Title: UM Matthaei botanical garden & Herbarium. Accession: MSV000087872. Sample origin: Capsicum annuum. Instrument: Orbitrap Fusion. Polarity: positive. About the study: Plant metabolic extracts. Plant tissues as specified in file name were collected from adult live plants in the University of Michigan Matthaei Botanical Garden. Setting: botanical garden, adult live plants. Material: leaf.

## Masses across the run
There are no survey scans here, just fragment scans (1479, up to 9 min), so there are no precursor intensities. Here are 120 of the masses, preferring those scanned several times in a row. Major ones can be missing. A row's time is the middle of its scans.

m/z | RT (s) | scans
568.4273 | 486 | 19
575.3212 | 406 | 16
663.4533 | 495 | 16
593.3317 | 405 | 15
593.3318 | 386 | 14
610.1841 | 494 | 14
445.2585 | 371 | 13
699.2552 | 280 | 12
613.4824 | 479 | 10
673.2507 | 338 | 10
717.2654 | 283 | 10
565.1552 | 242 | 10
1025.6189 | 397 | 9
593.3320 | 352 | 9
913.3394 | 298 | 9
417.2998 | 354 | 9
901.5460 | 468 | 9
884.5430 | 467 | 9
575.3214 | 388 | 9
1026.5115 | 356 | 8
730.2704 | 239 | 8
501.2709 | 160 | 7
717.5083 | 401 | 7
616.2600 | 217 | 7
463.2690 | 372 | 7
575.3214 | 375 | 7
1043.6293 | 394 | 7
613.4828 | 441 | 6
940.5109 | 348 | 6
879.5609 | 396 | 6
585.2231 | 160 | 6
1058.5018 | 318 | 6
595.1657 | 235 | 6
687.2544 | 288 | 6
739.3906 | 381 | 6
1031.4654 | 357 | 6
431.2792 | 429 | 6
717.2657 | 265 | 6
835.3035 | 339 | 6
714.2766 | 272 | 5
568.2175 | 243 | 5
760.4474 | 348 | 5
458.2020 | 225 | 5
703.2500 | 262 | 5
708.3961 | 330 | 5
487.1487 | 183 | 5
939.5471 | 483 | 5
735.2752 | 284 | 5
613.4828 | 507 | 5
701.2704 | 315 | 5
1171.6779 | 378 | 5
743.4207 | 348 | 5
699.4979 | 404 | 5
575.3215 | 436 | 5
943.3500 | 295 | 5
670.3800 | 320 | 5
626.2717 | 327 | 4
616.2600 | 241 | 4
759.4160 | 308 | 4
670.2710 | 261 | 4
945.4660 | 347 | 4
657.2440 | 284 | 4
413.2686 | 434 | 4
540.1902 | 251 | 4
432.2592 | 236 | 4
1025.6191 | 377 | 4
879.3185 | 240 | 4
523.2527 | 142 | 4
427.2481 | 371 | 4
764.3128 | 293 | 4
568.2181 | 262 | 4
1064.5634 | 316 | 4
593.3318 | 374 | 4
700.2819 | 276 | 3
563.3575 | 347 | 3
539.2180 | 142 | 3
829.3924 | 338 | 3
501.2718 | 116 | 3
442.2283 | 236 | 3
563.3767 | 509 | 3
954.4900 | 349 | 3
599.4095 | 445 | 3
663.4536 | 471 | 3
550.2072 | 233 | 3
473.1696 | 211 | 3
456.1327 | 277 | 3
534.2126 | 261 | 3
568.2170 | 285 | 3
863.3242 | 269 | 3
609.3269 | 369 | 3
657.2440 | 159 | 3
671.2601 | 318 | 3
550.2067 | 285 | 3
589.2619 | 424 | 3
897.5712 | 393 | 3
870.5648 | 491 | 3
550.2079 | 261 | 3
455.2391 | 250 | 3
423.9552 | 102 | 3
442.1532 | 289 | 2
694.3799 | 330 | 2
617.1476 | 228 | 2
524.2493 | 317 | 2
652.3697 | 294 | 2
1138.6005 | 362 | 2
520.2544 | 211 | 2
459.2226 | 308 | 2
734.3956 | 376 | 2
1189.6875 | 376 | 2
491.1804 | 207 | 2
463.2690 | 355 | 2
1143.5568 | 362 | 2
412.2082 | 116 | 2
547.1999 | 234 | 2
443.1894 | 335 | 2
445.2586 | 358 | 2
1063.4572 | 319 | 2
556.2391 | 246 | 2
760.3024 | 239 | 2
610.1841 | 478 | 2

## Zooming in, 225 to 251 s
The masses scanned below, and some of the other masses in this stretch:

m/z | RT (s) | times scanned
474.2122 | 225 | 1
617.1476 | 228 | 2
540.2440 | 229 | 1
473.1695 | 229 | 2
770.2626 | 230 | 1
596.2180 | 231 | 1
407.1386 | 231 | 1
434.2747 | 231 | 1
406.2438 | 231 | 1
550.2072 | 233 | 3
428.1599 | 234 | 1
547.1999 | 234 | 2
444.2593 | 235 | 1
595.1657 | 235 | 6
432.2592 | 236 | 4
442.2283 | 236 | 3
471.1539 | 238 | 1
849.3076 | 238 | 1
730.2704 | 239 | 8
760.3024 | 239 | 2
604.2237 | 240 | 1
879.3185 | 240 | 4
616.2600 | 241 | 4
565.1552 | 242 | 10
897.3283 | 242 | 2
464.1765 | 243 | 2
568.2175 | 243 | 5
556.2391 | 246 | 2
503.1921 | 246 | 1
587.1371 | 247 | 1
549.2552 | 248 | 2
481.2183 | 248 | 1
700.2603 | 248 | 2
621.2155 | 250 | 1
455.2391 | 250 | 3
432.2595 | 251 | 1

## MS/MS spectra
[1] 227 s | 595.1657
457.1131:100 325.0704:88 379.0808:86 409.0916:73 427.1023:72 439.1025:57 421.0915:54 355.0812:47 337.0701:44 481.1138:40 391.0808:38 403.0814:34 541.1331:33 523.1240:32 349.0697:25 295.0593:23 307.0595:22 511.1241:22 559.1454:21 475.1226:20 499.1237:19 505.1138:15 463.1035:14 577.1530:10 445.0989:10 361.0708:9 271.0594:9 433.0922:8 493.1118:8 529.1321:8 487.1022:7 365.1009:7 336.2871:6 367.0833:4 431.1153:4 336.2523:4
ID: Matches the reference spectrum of Vicenin 2. Formula C27H30O15, ion [M+H]+, structure O=c1cc(-c2ccc(O)cc2)oc2c(C3OC(CO)C(O)C(O)C3O)c(O)c(C3OC(CO)C(O)C(O)C3O)c(O)c12. No standard was run, so an isomer is possible.

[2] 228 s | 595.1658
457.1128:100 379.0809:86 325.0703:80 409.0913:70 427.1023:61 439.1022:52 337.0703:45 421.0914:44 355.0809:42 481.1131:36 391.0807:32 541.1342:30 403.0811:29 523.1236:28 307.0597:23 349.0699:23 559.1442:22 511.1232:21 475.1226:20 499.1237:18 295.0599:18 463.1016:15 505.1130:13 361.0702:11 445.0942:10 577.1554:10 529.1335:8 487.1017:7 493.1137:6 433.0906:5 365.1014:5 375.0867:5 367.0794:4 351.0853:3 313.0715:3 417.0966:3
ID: Level 2: Vicenin 2 | C27H30O15 | [M+H]+ | O=c1cc(-c2ccc(O)cc2)oc2c(C3OC(CO)C(O)C(O)C3O)c(O)c(C3OC(CO)C(O)C(O)C3O)c(O)c12

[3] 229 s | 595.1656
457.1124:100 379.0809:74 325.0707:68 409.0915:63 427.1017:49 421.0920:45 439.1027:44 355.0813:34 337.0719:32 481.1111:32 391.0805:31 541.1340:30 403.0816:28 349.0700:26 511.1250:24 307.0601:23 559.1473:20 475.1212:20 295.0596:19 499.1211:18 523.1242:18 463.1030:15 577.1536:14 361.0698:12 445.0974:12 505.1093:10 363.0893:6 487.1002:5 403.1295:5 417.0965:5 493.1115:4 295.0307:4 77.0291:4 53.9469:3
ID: [M+H]+, C27H30O15, O=c1cc(-c2ccc(O)cc2)oc2c(C3OC(CO)C(O)C(O)C3O)c(O)c(C3OC(CO)C(O)C(O)C3O)c(O)c12, Vicenin 2 [level 2]. (Phenylpropanoids and polyketides > Flavonoids)

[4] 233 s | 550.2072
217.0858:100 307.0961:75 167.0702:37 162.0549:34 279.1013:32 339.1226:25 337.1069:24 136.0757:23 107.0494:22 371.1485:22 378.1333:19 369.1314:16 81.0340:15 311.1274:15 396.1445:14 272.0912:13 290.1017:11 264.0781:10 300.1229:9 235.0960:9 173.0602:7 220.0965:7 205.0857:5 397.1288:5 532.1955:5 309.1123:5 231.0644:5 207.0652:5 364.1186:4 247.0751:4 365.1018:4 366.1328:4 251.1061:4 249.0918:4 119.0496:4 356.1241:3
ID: Best ion formula, uncertain: C30H32NO9+.

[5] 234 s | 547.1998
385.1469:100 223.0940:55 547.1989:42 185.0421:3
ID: C22H36NaO14+; most likely C22H36O14 as [M+Na]+. No structure assigned.

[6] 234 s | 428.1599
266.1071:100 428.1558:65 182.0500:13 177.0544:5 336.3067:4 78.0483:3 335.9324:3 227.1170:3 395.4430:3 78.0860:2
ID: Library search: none. No confident formula. Precursor loses C6H10O5 to 266.1071.

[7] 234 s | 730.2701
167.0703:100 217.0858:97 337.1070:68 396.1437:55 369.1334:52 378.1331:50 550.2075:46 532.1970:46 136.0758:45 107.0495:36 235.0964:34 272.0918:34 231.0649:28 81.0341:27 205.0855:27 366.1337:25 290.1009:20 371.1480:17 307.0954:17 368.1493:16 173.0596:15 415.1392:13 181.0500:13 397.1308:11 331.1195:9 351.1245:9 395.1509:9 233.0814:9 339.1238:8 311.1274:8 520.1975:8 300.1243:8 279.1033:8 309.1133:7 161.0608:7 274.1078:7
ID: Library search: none. No confident formula. Precursor loses C6H12O6 to 550.2075. By mass alone: 167.0703 C9H11O3+, 136.0758 C8H10NO+, 107.0495 C7H7O+. Possible markers: 136.0758 (tyrosine immonium).

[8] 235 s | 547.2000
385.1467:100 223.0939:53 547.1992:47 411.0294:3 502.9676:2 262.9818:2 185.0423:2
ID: C22H36NaO14+; most likely C22H36O14 as [M+Na]+. No structure assigned.

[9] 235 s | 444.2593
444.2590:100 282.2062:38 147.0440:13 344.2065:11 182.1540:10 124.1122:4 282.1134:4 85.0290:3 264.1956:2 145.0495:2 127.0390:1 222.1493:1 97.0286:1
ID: Ion formula C22H38NO8+; adduct and structure open. This scan alone may not settle the call.

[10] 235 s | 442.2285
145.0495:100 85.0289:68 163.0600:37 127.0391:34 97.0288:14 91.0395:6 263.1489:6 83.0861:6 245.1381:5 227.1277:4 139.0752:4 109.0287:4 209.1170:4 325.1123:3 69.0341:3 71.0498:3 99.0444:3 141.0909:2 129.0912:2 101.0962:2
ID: C18H36NO11+; most likely C18H32O11 as [M+NH4]+. No structure assigned. Class: Fatty Acyls.

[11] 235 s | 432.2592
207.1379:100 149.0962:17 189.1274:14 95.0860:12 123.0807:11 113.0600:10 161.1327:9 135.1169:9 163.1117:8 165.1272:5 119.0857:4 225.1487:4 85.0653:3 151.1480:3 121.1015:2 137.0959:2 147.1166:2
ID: C21H38NO8+; most likely C21H34O8 as [M+NH4]+. No structure assigned.

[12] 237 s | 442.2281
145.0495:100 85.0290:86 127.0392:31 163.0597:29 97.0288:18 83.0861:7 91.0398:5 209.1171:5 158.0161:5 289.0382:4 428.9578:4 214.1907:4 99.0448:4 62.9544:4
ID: C18H36NO11+; most likely C18H32O11 as [M+NH4]+. No structure assigned. Class: Fatty Acyls.

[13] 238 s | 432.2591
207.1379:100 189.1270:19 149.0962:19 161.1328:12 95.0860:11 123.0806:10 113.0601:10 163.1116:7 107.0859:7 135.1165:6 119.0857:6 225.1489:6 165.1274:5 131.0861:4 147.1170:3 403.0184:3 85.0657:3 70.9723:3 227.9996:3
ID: C21H38NO8+; most likely C21H34O8 as [M+NH4]+. No structure assigned.

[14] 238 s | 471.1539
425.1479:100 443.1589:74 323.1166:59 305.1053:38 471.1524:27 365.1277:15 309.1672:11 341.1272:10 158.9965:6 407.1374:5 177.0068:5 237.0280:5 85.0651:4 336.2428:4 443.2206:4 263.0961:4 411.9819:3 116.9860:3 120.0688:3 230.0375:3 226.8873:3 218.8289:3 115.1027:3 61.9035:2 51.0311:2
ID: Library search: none. No confident formula. Precursor loses CO to 443.1589, CH2O2 to 425.1479.

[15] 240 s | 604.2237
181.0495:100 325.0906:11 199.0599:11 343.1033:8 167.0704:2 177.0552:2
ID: C26H38NO15+; most likely C26H34O15 as [M+NH4]+. No structure assigned. Class: Tannins.
Candidates for C26H34O15 [M+NH4]+, with the chance of each: COc1cc(C(=O)OCC2OC(OC(CO)C(O)c3cc(OC)c(O)c(OC)c3)C(O)C(O)C2O)cc(OC)c1O, p=0.45; COc1cc(C(=O)OCC2OC(Oc3c(OC)cc(C(O)C(O)CO)cc3OC)C(O)C(O)C2O)cc(OC)c1O (in silico), p=0.10; something else, p=0.45

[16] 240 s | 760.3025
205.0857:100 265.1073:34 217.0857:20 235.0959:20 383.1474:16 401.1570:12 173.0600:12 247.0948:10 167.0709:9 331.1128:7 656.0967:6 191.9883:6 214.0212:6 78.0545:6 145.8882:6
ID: Ion formula C34H50NO18+; adduct and structure open. Class: Lignan glycosides.

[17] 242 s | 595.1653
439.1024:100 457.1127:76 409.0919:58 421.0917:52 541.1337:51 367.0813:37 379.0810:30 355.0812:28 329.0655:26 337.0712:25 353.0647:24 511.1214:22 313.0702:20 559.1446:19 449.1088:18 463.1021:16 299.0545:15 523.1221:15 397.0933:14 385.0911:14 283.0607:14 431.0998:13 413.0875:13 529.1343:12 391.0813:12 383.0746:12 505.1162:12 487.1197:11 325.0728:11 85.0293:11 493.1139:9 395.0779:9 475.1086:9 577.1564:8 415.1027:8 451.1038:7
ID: Ion formula C27H31O15+; adduct and structure open.

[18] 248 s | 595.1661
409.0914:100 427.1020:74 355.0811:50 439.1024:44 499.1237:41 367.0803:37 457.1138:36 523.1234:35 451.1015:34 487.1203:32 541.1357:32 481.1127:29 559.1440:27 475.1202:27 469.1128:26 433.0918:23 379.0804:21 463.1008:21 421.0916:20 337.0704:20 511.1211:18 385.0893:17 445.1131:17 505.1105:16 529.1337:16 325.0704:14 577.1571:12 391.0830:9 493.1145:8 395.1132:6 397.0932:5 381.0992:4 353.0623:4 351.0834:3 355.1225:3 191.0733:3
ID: Ion formula C27H31O15+; adduct and structure open.

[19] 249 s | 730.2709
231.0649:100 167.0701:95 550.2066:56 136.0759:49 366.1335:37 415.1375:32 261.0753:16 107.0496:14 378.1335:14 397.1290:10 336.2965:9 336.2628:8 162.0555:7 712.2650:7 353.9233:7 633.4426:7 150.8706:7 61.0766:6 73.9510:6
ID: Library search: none. No confident formula. Precursor loses C6H12O6 to 550.2066. By mass alone: 136.0759 C8H10NO+, 107.0496 C7H7O+. Possible markers: 136.0759 (tyrosine immonium).

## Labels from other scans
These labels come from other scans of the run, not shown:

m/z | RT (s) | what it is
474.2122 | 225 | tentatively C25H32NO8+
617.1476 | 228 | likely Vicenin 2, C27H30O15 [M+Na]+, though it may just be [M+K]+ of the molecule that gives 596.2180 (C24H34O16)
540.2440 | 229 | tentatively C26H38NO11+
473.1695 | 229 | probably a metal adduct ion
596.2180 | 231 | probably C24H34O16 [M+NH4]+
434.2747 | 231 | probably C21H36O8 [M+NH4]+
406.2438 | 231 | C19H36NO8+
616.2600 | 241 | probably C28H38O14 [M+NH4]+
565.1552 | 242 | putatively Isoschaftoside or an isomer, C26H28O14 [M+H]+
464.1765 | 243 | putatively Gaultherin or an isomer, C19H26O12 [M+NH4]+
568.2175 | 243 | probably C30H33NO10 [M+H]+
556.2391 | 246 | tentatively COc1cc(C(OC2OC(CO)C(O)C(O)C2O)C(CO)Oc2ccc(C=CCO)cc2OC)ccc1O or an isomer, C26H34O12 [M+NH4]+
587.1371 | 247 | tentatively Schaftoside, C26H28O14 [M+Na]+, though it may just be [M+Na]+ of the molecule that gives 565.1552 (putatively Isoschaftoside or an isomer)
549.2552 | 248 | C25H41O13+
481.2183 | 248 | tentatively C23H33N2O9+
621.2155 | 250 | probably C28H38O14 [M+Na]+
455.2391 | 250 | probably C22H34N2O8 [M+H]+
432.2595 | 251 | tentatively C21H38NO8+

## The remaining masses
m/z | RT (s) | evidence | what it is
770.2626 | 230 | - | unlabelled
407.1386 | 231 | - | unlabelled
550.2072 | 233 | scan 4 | tentatively C30H32NO9+
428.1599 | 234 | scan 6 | unlabelled
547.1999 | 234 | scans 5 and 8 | probably C22H36O14 [M+Na]+
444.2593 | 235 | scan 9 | probably C22H38NO8+
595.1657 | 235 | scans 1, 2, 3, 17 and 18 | putatively Vicenin 2, C27H30O15 [M+H]+
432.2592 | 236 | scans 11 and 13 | probably C21H34O8 [M+NH4]+
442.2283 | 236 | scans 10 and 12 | probably C18H32O11 [M+NH4]+
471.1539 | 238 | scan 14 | unlabelled
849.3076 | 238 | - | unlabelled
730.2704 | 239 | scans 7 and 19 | unlabelled
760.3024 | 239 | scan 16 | C34H50NO18+
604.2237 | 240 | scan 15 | probably C26H34O15 [M+NH4]+
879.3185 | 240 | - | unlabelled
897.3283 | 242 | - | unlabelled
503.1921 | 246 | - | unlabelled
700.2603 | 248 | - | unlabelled